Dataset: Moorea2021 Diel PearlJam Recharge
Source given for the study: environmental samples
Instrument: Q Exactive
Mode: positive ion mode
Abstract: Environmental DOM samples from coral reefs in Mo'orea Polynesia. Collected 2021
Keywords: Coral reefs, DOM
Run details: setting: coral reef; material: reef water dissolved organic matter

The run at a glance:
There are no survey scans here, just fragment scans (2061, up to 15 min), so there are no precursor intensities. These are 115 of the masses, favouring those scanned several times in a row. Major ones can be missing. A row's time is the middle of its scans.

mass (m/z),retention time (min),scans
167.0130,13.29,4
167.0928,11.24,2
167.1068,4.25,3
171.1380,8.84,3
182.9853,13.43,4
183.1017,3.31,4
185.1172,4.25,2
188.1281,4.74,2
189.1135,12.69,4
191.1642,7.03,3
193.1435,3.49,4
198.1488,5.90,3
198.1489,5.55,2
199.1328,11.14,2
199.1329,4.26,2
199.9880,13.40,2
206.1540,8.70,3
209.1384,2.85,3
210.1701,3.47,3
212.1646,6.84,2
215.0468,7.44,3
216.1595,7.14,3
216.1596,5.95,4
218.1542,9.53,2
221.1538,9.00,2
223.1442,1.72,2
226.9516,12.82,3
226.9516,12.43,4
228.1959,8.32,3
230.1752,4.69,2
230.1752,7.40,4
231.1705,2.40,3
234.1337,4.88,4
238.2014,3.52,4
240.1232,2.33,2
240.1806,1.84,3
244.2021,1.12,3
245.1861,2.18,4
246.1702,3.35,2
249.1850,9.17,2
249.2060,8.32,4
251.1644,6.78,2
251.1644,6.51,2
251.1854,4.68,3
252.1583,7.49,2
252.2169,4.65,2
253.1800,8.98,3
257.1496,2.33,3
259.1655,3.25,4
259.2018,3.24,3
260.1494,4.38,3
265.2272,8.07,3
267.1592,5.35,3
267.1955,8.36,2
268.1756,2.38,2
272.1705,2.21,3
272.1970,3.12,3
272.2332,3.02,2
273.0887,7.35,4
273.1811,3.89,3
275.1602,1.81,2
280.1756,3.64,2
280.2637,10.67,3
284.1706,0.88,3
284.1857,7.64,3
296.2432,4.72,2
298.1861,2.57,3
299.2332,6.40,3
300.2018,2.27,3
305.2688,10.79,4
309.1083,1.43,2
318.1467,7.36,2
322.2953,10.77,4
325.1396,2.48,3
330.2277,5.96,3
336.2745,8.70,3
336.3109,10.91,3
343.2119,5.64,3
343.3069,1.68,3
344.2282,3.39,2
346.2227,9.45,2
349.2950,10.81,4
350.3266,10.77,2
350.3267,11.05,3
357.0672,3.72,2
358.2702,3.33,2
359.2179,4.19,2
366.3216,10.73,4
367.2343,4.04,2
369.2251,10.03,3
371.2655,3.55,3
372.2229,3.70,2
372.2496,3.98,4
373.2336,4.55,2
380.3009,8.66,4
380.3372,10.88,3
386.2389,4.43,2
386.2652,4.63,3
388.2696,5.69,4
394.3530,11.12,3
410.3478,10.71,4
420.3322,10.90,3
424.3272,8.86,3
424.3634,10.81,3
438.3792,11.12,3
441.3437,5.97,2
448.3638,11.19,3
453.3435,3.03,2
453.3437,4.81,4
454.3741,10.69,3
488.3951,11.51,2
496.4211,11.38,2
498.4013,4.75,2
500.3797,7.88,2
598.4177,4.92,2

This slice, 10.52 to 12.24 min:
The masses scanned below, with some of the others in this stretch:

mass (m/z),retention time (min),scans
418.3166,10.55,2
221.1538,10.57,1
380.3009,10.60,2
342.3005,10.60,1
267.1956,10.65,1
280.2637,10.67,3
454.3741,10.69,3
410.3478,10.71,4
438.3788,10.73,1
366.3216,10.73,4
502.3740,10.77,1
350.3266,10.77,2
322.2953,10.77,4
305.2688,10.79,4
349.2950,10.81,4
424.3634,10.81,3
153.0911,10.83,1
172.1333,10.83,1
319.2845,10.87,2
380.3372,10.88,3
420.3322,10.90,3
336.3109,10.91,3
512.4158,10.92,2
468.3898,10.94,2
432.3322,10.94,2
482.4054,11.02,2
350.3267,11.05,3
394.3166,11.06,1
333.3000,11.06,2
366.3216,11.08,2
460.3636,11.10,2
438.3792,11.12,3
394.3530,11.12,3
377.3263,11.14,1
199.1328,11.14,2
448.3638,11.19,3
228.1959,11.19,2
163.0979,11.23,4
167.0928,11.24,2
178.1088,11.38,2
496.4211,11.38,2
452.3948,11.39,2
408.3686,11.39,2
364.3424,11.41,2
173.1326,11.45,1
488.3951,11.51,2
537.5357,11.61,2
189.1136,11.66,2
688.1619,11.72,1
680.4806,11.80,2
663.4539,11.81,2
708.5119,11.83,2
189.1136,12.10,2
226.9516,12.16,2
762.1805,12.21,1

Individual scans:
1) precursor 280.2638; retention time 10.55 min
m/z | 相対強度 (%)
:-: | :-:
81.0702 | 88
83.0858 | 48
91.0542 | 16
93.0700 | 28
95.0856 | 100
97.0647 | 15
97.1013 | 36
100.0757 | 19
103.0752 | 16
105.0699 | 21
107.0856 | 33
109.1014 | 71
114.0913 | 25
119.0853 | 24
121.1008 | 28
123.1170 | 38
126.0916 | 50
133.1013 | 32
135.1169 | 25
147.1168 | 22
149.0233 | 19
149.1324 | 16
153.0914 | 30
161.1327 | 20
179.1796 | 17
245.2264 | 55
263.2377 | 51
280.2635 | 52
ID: Composition C18H34NO+; not identified further. Confidence 0.99.
Fragment ions:
  m/z 81.0702 C6H9+
  m/z 83.0858 C6H11+
  m/z 91.0542 C7H7+
  m/z 93.0700 C7H9+
  m/z 95.0856 C7H11+
  m/z 97.0647 C6H9O+
  m/z 97.1013 C7H13+
  m/z 100.0757 C5H10NO+
  m/z 105.0699 C8H9+
  m/z 107.0856 C8H11+
  m/z 109.1014 C8H13+
  m/z 114.0913 C6H12NO+
  m/z 119.0853 C9H11+
  m/z 121.1008 C9H13+
  m/z 123.1170 C9H15+
  m/z 126.0916 C7H12NO+
  m/z 133.1013 C10H13+
  m/z 135.1169 C10H15+
  m/z 147.1168 C11H15+
  m/z 149.1324 C11H17+
  m/z 179.1796 C13H23+
  m/z 245.2264 C18H29+
  m/z 263.2377 C18H31O+
  m/z 280.2635 C18H34NO+ (precursor)

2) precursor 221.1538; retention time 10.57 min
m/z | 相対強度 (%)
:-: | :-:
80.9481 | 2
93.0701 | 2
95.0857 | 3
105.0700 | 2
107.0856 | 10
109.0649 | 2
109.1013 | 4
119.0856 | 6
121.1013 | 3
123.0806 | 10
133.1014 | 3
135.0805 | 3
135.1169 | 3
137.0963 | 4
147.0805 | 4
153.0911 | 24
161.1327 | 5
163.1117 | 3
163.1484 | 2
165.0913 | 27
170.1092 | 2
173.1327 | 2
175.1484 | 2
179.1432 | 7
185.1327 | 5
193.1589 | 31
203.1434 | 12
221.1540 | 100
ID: Composition C14H21O2+; not identified further. Confidence 1.00.
Fragment ions:
  m/z 93.0701 C7H9+
  m/z 95.0857 C7H11+
  m/z 105.0700 C8H9+
  m/z 107.0856 C8H11+
  m/z 109.0649 C7H9O+
  m/z 109.1013 C8H13+
  m/z 119.0856 C9H11+
  m/z 121.1013 C9H13+
  m/z 123.0806 C8H11O+
  m/z 133.1014 C10H13+
  m/z 135.0805 C9H11O+
  m/z 135.1169 C10H15+
  m/z 137.0963 C9H13O+
  m/z 147.0805 C10H11O+
  m/z 153.0911 C9H13O2+
  m/z 161.1327 C12H17+
  m/z 163.1117 C11H15O+
  m/z 163.1484 C12H19+
  m/z 165.0913 C10H13O2+
  m/z 173.1327 C13H17+
  m/z 175.1484 C13H19+
  m/z 179.1432 C12H19O+
  m/z 185.1327 C14H17+
  m/z 193.1589 C13H21O+
  m/z 203.1434 C14H19O+
  m/z 221.1540 C14H21O2+ (precursor)

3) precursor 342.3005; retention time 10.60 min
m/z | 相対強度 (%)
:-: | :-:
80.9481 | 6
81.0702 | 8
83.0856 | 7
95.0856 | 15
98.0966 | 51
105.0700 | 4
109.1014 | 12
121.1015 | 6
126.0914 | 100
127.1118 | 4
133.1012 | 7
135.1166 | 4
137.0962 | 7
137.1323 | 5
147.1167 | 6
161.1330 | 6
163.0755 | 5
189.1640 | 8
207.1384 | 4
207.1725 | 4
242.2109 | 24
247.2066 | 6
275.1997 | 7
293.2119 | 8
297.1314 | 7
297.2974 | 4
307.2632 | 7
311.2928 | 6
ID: Composition C20H40NO3+; not identified further. Confidence 1.00.
Fragment ions:
  m/z 81.0702 C6H9+
  m/z 83.0856 C6H11+
  m/z 95.0856 C7H11+
  m/z 105.0700 C8H9+
  m/z 109.1014 C8H13+
  m/z 121.1015 C9H13+
  m/z 127.1118 C8H15O+
  m/z 133.1012 C10H13+
  m/z 135.1166 C10H15+
  m/z 137.0962 C9H13O+
  m/z 137.1323 C10H17+
  m/z 147.1167 C11H15+
  m/z 161.1330 C12H17+
  m/z 242.2109 C14H28NO2+
  m/z 247.2066 C17H27O+
  m/z 307.2632 C20H35O2+

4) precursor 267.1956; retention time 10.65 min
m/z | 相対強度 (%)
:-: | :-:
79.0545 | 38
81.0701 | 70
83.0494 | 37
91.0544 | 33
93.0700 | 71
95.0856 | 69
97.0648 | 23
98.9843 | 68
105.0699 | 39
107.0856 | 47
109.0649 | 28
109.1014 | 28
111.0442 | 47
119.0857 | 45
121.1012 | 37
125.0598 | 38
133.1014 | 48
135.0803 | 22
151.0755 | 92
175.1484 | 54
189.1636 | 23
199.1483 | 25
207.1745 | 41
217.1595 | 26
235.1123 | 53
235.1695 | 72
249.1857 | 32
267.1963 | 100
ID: Composition C16H27O3+; not identified further. Confidence 1.00.
Fragment ions:
  m/z 79.0545 C6H7+
  m/z 81.0701 C6H9+
  m/z 83.0494 C5H7O+
  m/z 91.0544 C7H7+
  m/z 93.0700 C7H9+
  m/z 95.0856 C7H11+
  m/z 97.0648 C6H9O+
  m/z 105.0699 C8H9+
  m/z 107.0856 C8H11+
  m/z 109.0649 C7H9O+
  m/z 109.1014 C8H13+
  m/z 111.0442 C6H7O2+
  m/z 119.0857 C9H11+
  m/z 121.1012 C9H13+
  m/z 125.0598 C7H9O2+
  m/z 133.1014 C10H13+
  m/z 135.0803 C9H11O+
  m/z 151.0755 C9H11O2+
  m/z 175.1484 C13H19+
  m/z 189.1636 C14H21+
  m/z 199.1483 C15H19+
  m/z 207.1745 C14H23O+
  m/z 217.1595 C15H21O+
  m/z 235.1695 C15H23O2+
  m/z 249.1857 C16H25O2+
  m/z 267.1963 C16H27O3+ (precursor)

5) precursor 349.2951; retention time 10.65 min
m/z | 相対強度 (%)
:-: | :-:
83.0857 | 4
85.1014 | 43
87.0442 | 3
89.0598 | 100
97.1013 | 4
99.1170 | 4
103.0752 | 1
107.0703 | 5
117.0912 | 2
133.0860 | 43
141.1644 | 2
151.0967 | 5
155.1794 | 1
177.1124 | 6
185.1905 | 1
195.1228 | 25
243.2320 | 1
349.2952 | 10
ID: Composition C19H41O5+; not identified further. Confidence 1.00.
Fragment ions:
  m/z 83.0857 C6H11+
  m/z 85.1014 C6H13+
  m/z 97.1013 C7H13+
  m/z 107.0703 C4H11O3+
  m/z 151.0967 C6H15O4+
  m/z 195.1228 C8H19O5+
  m/z 349.2952 C19H41O5+ (precursor)

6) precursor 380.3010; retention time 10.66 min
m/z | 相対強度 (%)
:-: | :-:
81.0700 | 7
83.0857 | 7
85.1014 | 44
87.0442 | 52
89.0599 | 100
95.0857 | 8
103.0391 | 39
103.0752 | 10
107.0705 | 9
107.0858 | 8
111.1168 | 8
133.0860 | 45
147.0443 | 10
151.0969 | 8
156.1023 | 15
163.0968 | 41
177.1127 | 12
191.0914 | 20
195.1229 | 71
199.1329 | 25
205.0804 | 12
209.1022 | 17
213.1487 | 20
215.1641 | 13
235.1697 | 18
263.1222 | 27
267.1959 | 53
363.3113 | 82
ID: Ion C19H42NO6+, likely [M+NH4]+ of C19H38O6; structure open. Confidence 0.92.
Fragment ions:
  m/z 81.0700 C6H9+
  m/z 83.0857 C6H11+
  m/z 85.1014 C6H13+
  m/z 87.0442 C4H7O2+
  m/z 89.0599 C4H9O2+
  m/z 95.0857 C7H11+
  m/z 103.0391 C4H7O3+
  m/z 103.0752 C5H11O2+
  m/z 107.0705 C4H11O3+
  m/z 107.0858 C8H11+
  m/z 111.1168 C8H15+
  m/z 133.0860 C6H13O3+
  m/z 151.0969 C6H15O4+
  m/z 156.1023 C8H14NO2+
  m/z 163.0968 C7H15O4+
  m/z 177.1127 C8H17O4+
  m/z 191.0914 C8H15O5+
  m/z 195.1229 C8H19O5+
  m/z 199.1329 C11H19O3+
  m/z 209.1022 C8H17O6+
  m/z 267.1959 C16H27O3+
Structure candidates for C19H38O6 [M+NH4]+, most likely first:
  2-[2-[2-(2-undecoxyethoxy)ethoxy]ethoxy]acetic acid, CCCCCCCCCCCOCCOCCOCCOCC(=O)O 11%
  other 89%

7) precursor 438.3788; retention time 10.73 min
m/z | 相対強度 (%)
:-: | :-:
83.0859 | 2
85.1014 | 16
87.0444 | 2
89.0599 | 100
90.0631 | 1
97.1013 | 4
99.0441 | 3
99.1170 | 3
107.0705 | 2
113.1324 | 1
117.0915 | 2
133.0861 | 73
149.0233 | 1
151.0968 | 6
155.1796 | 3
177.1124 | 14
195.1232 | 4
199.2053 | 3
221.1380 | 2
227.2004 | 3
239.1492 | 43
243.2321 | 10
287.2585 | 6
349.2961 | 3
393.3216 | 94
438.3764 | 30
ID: Ion C23H52NO6+, likely [M+NH4]+ of C23H48O6; structure open. Confidence 0.97.
Fragment ions:
  m/z 85.1014 C6H13+
  m/z 151.0968 C6H15O4+
  m/z 195.1232 C8H19O5+
  m/z 239.1492 C10H23O6+
  m/z 393.3216 C21H45O6+
  m/z 438.3764 C23H52NO6+ (precursor)
Structure candidates for C23H48O6 [M+NH4]+, most likely first:
  2-[2-[2-[2-(2-tridecoxyethoxy)ethoxy]ethoxy]ethoxy]ethanol, CCCCCCCCCCCCCOCCOCCOCCOCCOCCO 44%
  other 56%

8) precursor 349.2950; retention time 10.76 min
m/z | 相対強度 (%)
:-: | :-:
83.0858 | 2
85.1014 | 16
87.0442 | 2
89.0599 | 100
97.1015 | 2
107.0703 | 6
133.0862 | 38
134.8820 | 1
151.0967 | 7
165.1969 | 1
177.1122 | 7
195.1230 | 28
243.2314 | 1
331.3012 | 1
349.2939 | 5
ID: Composition C19H41O5+; not identified further. Confidence 1.00.
Fragment ions:
  m/z 85.1014 C6H13+
  m/z 107.0703 C4H11O3+
  m/z 151.0967 C6H15O4+
  m/z 195.1230 C8H19O5+
  m/z 349.2939 C19H41O5+ (precursor)

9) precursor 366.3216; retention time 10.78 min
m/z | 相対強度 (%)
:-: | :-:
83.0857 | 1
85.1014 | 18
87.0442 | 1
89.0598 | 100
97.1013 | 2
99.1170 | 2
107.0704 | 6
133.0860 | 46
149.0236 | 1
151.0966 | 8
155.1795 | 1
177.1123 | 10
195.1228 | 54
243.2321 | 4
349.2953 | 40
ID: Ion C19H44NO5+, likely [M+NH4]+ of C19H40O5; structure open. Confidence 0.99.
Fragment ions:
  m/z 85.1014 C6H13+
  m/z 107.0704 C4H11O3+
  m/z 151.0966 C6H15O4+
  m/z 195.1228 C8H19O5+
  m/z 349.2953 C19H41O5+
Structure candidates for C19H40O5 [M+NH4]+, most likely first:
  2-[2-[2-(2-undecoxyethoxy)ethoxy]ethoxy]ethanol, CCCCCCCCCCCOCCOCCOCCOCCO 49%
  other 51%

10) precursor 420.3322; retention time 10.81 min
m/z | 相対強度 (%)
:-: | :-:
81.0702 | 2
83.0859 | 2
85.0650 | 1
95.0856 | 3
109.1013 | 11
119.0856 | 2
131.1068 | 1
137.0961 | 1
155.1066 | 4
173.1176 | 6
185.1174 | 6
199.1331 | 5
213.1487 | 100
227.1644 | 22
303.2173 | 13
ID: Ion C22H46NO6+, likely [M+NH4]+ of C22H42O6; structure open. Confidence 0.87. Class: Fatty Acyls.
Fragment ions:
  m/z 109.1013 C8H13+
  m/z 155.1066 C9H15O2+
  m/z 173.1176 C9H17O3+
  m/z 185.1174 C10H17O3+
  m/z 199.1331 C11H19O3+
  m/z 213.1487 C12H21O3+
  m/z 227.1644 C13H23O3+
  m/z 303.2173 C16H31O5+

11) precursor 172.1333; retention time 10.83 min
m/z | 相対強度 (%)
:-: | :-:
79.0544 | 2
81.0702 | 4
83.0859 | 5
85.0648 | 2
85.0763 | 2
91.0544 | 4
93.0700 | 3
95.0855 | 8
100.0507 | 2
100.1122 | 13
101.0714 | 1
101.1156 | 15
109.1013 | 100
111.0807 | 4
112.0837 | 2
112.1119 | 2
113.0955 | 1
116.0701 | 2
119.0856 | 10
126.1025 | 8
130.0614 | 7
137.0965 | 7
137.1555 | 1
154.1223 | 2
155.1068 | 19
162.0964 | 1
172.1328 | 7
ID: Composition C9H18NO2+; not identified further. Confidence 1.00.
Fragment ions:
  m/z 81.0702 C6H9+
  m/z 83.0859 C6H11+
  m/z 95.0855 C7H11+
  m/z 109.1013 C8H13+
  m/z 119.0856 C9H11+
  m/z 137.0965 C9H13O+
  m/z 155.1068 C9H15O2+
  m/z 172.1328 C9H18NO2+ (precursor)

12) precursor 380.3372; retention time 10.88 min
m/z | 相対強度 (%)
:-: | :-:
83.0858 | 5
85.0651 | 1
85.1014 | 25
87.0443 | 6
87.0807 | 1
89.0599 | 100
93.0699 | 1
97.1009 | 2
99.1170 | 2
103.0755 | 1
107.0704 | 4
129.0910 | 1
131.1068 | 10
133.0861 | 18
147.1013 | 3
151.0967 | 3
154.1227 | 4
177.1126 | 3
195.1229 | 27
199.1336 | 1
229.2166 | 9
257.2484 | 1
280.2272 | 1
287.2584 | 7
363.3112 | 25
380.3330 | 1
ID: 3,6,9,12-Tetraoxatetracosan-1-ol, CCCCCCCCCCCCOCCOCCOCCOCCO or a close isomer (C20H42O5, [M+NH4]+). Confidence 0.91. Class: Organooxygen compounds.
Fragment ions:
  m/z 83.0858 C6H11+
  m/z 85.1014 C6H13+
  m/z 87.0443 C4H7O2+
  m/z 107.0704 C4H11O3+
  m/z 131.1068 C7H15O2+
  m/z 154.1227 C9H16NO+
  m/z 195.1229 C8H19O5+
  m/z 287.2584 C17H35O3+
  m/z 363.3112 C20H43O5+
  m/z 380.3330 C20H46NO5+ (precursor)
Structure candidates for C20H42O5 [M+NH4]+, most likely first:
  3,6,9,12-Tetraoxatetracosan-1-ol, CCCCCCCCCCCCOCCOCCOCCOCCO 33%
  CCCCCCCCCCOCCOCCOCC(C)OCC(C)O (in silico) 7%
  other 60%

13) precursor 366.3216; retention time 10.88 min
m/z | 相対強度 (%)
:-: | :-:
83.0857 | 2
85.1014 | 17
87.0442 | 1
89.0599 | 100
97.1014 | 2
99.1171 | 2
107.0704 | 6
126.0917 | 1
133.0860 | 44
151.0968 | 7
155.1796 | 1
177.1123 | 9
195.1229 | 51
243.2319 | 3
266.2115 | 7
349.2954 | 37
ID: Ion C19H44NO5+, likely [M+NH4]+ of C19H40O5; structure open. Confidence 0.99. Class: Organooxygen compounds.
Fragment ions:
  m/z 85.1014 C6H13+
  m/z 107.0704 C4H11O3+
  m/z 151.0968 C6H15O4+
  m/z 195.1229 C8H19O5+
  m/z 349.2954 C19H41O5+
Structure candidates for C19H40O5 [M+NH4]+, most likely first:
  2-[2-[2-(2-undecoxyethoxy)ethoxy]ethoxy]ethanol, CCCCCCCCCCCOCCOCCOCCOCCO 49%
  other 51%

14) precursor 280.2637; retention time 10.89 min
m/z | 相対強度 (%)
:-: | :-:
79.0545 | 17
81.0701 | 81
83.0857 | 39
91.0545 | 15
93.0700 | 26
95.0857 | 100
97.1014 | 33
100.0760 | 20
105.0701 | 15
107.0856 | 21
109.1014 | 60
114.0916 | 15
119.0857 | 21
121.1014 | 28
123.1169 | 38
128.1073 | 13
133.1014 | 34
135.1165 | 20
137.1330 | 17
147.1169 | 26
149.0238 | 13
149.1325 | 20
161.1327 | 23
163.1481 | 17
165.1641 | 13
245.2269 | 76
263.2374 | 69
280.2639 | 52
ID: Composition C18H34NO+; not identified further. Confidence 0.99.
Fragment ions:
  m/z 79.0545 C6H7+
  m/z 81.0701 C6H9+
  m/z 83.0857 C6H11+
  m/z 91.0545 C7H7+
  m/z 93.0700 C7H9+
  m/z 95.0857 C7H11+
  m/z 97.1014 C7H13+
  m/z 100.0760 C5H10NO+
  m/z 105.0701 C8H9+
  m/z 107.0856 C8H11+
  m/z 109.1014 C8H13+
  m/z 114.0916 C6H12NO+
  m/z 119.0857 C9H11+
  m/z 121.1014 C9H13+
  m/z 123.1169 C9H15+
  m/z 128.1073 C7H14NO+
  m/z 133.1014 C10H13+
  m/z 135.1165 C10H15+
  m/z 137.1330 C10H17+
  m/z 147.1169 C11H15+
  m/z 149.1325 C11H17+
  m/z 163.1481 C12H19+
  m/z 165.1641 C12H21+
  m/z 245.2269 C18H29+
  m/z 263.2374 C18H31O+
  m/z 280.2639 C18H34NO+ (precursor)

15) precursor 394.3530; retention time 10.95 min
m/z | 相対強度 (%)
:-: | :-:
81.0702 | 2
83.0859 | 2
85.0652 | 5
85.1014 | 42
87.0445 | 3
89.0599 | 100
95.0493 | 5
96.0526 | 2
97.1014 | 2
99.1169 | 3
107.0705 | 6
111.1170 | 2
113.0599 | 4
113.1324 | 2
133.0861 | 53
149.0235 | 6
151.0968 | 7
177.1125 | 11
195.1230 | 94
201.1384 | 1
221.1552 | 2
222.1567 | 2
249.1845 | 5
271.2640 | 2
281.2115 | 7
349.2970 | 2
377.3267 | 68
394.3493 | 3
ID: Ion C21H48NO5+, likely [M+NH4]+ of C21H44O5; structure open. Confidence 0.92. Class: Organooxygen compounds.
Fragment ions:
  m/z 85.0652 C5H9O+
  m/z 85.1014 C6H13+
  m/z 95.0493 C6H7O+
  m/z 107.0705 C4H11O3+
  m/z 113.0599 C6H9O2+
  m/z 151.0968 C6H15O4+
  m/z 195.1230 C8H19O5+
  m/z 377.3267 C21H45O5+
  m/z 394.3493 C21H48NO5+ (precursor)
Structure candidates for C21H44O5 [M+NH4]+, most likely first:
  2-[2-[2-(2-tridecoxyethoxy)ethoxy]ethoxy]ethanol, CCCCCCCCCCCCCOCCOCCOCCOCCO 13%
  2-[2-[2-(2-tridecan-7-yloxyethoxy)ethoxy]ethoxy]ethanol, CCCCCCC(CCCCCC)OCCOCCOCCOCCO 6%
  CCCCCCCCCCCC(C)OCCOCCOCCOCCO (in silico) 4%
  other 77%

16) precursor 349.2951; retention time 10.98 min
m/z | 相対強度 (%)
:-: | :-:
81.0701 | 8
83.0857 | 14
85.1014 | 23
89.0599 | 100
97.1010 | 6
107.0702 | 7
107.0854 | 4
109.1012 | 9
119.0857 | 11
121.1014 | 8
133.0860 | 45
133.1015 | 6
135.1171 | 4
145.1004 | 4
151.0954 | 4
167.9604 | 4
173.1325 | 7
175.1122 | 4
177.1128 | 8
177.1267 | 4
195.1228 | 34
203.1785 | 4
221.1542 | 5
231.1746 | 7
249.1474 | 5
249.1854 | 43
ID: Comes out with scan 9, and together they fit one molecule, C19H40O5, as [M+NH4]+ there and [M+H]+ here. So this ion is probably C19H41O5+.
Fragment ions:
  m/z 81.0701 C6H9+
  m/z 83.0857 C6H11+
  m/z 85.1014 C6H13+
  m/z 97.1010 C7H13+
  m/z 107.0702 C4H11O3+
  m/z 107.0854 C8H11+
  m/z 109.1012 C8H13+
  m/z 119.0857 C9H11+
  m/z 121.1014 C9H13+
  m/z 133.1015 C10H13+
  m/z 135.1171 C10H15+
  m/z 145.1004 C11H13+
  m/z 173.1325 C13H17+
  m/z 177.1267 C12H17O+
  m/z 195.1228 C8H19O5+

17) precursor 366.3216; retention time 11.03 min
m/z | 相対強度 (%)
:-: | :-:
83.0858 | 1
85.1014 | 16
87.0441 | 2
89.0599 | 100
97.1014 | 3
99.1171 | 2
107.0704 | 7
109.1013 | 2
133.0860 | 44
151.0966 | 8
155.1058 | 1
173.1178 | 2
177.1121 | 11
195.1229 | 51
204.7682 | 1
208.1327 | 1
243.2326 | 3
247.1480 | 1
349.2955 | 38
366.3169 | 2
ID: Ion C19H44NO5+, likely [M+NH4]+ of C19H40O5; structure open. Confidence 0.99.
Fragment ions:
  m/z 85.1014 C6H13+
  m/z 107.0704 C4H11O3+
  m/z 151.0966 C6H15O4+
  m/z 195.1229 C8H19O5+
  m/z 349.2955 C19H41O5+
Structure candidates for C19H40O5 [M+NH4]+, most likely first:
  2-[2-[2-(2-undecoxyethoxy)ethoxy]ethoxy]ethanol, CCCCCCCCCCCOCCOCCOCCOCCO 49%
  other 51%

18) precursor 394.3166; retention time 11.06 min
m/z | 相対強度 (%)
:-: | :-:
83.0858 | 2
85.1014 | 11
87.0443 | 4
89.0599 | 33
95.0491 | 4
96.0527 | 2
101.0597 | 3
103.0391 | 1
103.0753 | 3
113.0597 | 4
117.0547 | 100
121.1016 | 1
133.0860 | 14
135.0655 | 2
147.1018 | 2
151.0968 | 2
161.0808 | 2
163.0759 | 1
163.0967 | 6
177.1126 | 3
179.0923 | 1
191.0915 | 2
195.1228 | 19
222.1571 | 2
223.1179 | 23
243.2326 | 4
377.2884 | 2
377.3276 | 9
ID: Ion C20H44NO6+, likely [M+NH4]+ of C20H40O6; structure open. Confidence 0.99.
Fragment ions:
  m/z 85.1014 C6H13+
  m/z 87.0443 C4H7O2+
  m/z 89.0599 C4H9O2+
  m/z 113.0597 C6H9O2+
  m/z 117.0547 C5H9O3+
  m/z 133.0860 C6H13O3+
  m/z 163.0967 C7H15O4+
  m/z 195.1228 C8H19O5+
  m/z 223.1179 C9H19O6+
Structure candidates for C20H40O6 [M+NH4]+, most likely first:
  CCCCCCCCCCCOCCOCCOCCOCC(=O)OC (in silico) 12%
  other 88%

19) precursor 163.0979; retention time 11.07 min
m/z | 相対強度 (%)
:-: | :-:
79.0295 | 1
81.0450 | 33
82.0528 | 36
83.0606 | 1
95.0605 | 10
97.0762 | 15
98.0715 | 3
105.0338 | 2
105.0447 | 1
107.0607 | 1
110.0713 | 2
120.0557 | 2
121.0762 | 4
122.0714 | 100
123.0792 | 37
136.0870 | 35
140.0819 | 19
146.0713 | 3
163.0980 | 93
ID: Composition C8H11N4+; not identified further. Confidence 1.00.
Fragment ions:
  m/z 81.0450 C4H5N2+
  m/z 95.0605 C5H7N2+
  m/z 97.0762 C5H9N2+
  m/z 122.0714 C6H8N3+
  m/z 123.0792 C6H9N3+•
  m/z 136.0870 C7H10N3+
  m/z 163.0980 C8H11N4+ (precursor)

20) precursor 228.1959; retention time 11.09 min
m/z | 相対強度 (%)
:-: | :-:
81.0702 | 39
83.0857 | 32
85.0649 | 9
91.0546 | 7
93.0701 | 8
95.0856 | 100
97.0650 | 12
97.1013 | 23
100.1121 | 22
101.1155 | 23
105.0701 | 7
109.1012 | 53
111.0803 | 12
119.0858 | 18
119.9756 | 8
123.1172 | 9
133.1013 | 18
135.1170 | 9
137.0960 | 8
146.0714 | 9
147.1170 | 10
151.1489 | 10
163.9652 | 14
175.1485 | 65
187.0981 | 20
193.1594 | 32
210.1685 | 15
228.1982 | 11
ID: Composition C13H26NO2+; not identified further. Confidence 1.00.
Fragment ions:
  m/z 81.0702 C6H9+
  m/z 83.0857 C6H11+
  m/z 85.0649 C5H9O+
  m/z 91.0546 C7H7+
  m/z 93.0701 C7H9+
  m/z 95.0856 C7H11+
  m/z 97.0650 C6H9O+
  m/z 97.1013 C7H13+
  m/z 100.1121 C6H14N+
  m/z 105.0701 C8H9+
  m/z 109.1012 C8H13+
  m/z 111.0803 C7H11O+
  m/z 119.0858 C9H11+
  m/z 123.1172 C9H15+
  m/z 133.1013 C10H13+
  m/z 135.1170 C10H15+
  m/z 147.1170 C11H15+
  m/z 151.1489 C11H19+
  m/z 175.1485 C13H19+
  m/z 193.1594 C13H21O+
  m/z 228.1982 C13H26NO2+ (precursor)

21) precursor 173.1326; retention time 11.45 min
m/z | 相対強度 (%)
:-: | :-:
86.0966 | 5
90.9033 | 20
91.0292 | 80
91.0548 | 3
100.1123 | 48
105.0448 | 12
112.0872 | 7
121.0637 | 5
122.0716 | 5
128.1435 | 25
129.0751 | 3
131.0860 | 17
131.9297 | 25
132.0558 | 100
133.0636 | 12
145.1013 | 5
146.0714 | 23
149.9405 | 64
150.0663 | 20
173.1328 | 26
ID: Tentative composition C13H17+. This spectrum alone may not be enough to confirm it. Some main peaks are unassigned, so the spectrum may be mixed.

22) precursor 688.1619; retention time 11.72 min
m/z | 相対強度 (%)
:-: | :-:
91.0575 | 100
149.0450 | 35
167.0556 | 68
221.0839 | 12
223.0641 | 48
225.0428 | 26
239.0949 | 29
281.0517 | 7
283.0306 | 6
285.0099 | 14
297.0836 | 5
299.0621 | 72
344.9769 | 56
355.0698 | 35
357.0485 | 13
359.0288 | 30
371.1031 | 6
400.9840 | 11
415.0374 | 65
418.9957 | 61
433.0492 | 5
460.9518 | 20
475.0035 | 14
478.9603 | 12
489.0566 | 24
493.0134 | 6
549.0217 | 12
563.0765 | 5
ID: Reads as siloxane background ion. Confidence 0.95.

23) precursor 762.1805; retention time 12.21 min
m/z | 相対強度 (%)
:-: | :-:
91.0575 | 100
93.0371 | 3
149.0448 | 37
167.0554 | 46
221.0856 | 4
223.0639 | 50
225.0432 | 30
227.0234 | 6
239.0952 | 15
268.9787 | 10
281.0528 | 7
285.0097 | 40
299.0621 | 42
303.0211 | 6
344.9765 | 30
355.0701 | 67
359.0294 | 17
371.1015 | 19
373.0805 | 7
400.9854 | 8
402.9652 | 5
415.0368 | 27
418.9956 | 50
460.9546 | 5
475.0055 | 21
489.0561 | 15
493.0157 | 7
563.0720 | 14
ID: Reads as siloxane background ion. Confidence 0.95.

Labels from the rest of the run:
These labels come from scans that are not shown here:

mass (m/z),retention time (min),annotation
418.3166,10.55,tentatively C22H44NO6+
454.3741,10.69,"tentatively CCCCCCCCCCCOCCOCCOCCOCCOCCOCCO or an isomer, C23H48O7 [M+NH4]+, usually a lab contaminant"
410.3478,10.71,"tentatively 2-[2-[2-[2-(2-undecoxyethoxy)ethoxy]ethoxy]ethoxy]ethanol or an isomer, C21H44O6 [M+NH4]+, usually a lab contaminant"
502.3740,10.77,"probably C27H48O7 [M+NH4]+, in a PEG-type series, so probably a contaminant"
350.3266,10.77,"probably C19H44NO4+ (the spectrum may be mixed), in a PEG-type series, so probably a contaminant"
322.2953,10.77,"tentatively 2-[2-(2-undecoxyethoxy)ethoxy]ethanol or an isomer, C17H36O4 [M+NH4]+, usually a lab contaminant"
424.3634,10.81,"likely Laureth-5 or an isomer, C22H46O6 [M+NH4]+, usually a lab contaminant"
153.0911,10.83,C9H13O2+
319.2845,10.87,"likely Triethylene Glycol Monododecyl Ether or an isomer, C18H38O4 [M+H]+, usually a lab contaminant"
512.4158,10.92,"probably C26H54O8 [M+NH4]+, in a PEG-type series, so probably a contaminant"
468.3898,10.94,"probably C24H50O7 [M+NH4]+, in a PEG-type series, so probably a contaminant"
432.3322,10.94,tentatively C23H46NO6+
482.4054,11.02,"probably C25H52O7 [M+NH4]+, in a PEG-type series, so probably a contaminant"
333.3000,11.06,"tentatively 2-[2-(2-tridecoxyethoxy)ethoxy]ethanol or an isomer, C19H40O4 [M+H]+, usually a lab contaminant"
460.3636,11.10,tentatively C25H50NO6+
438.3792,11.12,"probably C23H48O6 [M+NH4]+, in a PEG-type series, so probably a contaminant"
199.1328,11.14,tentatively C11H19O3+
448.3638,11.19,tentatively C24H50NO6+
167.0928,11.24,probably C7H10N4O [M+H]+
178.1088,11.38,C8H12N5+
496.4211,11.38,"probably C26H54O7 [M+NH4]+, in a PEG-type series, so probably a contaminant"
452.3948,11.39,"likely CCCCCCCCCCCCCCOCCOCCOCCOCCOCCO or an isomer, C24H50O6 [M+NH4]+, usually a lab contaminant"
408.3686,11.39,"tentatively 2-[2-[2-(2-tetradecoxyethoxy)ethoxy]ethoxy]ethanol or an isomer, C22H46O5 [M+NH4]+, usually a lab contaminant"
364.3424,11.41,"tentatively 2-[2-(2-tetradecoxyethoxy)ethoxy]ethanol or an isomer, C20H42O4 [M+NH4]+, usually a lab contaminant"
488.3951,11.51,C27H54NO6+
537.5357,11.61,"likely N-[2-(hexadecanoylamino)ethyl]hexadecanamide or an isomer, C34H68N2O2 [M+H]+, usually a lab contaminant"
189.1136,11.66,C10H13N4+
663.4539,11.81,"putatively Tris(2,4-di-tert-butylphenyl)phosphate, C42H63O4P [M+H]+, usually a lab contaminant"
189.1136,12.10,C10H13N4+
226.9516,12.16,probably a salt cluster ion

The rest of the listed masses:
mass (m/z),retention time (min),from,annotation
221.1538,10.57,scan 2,C14H21O2+
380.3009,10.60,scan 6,probably C19H38O6 [M+NH4]+
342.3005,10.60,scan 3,C20H40NO3+
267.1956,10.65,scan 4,C16H27O3+
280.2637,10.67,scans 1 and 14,C18H34NO+
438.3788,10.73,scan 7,"probably C23H48O6 [M+NH4]+, in a PEG-type series, so probably a contaminant"
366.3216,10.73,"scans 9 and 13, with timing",probably [M+NH4]+ of the molecule that gives 349.2950 (C19H40O5)
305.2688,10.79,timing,"probably [M+H]+ of the molecule that gives 322.2953 (tentatively 2-[2-(2-undecoxyethoxy)ethoxy]ethanol or an isomer), usually a lab contaminant"
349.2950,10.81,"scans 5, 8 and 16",probably C19H40O5 [M+H]+
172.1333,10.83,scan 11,C9H18NO2+
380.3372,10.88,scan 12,"3,6,9,12-Tetraoxatetracosan-1-ol or an isomer, C20H42O5 [M+NH4]+, usually a lab contaminant"
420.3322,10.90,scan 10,probably C22H42O6 [M+NH4]+
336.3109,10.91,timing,"probably [M+NH4]+ of the molecule that gives 319.2845 (likely Triethylene Glycol Monododecyl Ether or an isomer), usually a lab contaminant"
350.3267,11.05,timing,"probably [M+NH4]+ of the molecule that gives 333.3000 (tentatively 2-[2-(2-tridecoxyethoxy)ethoxy]ethanol or an isomer), usually a lab contaminant"
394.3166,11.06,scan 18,probably C20H40O6 [M+NH4]+
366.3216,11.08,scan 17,"probably C19H40O5 [M+NH4]+, in a PEG-type series, so probably a contaminant"
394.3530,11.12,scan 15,"probably C21H44O5 [M+NH4]+, in a PEG-type series, so probably a contaminant"
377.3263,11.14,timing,"probably [M+H]+ of the molecule that gives 394.3530 (C21H44O5), in a PEG-type series, so probably a contaminant"
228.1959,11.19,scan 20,C13H26NO2+
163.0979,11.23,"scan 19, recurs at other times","C8H11N4+ (perhaps background, or a peak's tail)"
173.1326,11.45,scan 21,tentatively C13H17+ (the spectrum may be mixed)
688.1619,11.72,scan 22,probably a siloxane background ion
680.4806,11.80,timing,"probably [M+NH4]+ of the molecule that gives 663.4539 (putatively Tris(2,4-di-tert-butylphenyl)phosphate), usually a lab contaminant"
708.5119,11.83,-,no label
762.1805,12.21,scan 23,probably a siloxane background ion

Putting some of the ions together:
- At 10.77 min, 2 masses probably come from one molecule, tentatively 2-[2-(2-undecoxyethoxy)ethoxy]ethanol or an isomer (C17H36O4), usually a lab contaminant: 322.2953 [M+NH4]+ and 305.2688 [M+H]+.
- At 10.81 min, 2 masses probably come from one molecule, C19H40O5: 349.2950 [M+H]+ and 366.3216 [M+NH4]+.
- At 10.87 min, 2 masses probably come from one molecule, likely Triethylene Glycol Monododecyl Ether or an isomer (C18H38O4), usually a lab contaminant: 319.2845 [M+H]+ and 336.3109 [M+NH4]+.
- At 11.06 min, 2 masses probably come from one molecule, tentatively 2-[2-(2-tridecoxyethoxy)ethoxy]ethanol or an isomer (C19H40O4), usually a lab contaminant: 333.3000 [M+H]+ and 350.3267 [M+NH4]+.
- At 11.12 min, 2 masses probably come from one molecule, C21H44O5, in a PEG-type series, so probably a contaminant: 394.3530 [M+NH4]+ and 377.3263 [M+H]+.
- At 11.81 min, 2 masses probably come from one molecule, putatively Tris(2,4-di-tert-butylphenyl)phosphate (C42H63O4P), usually a lab contaminant: 663.4539 [M+H]+ and 680.4806 [M+NH4]+.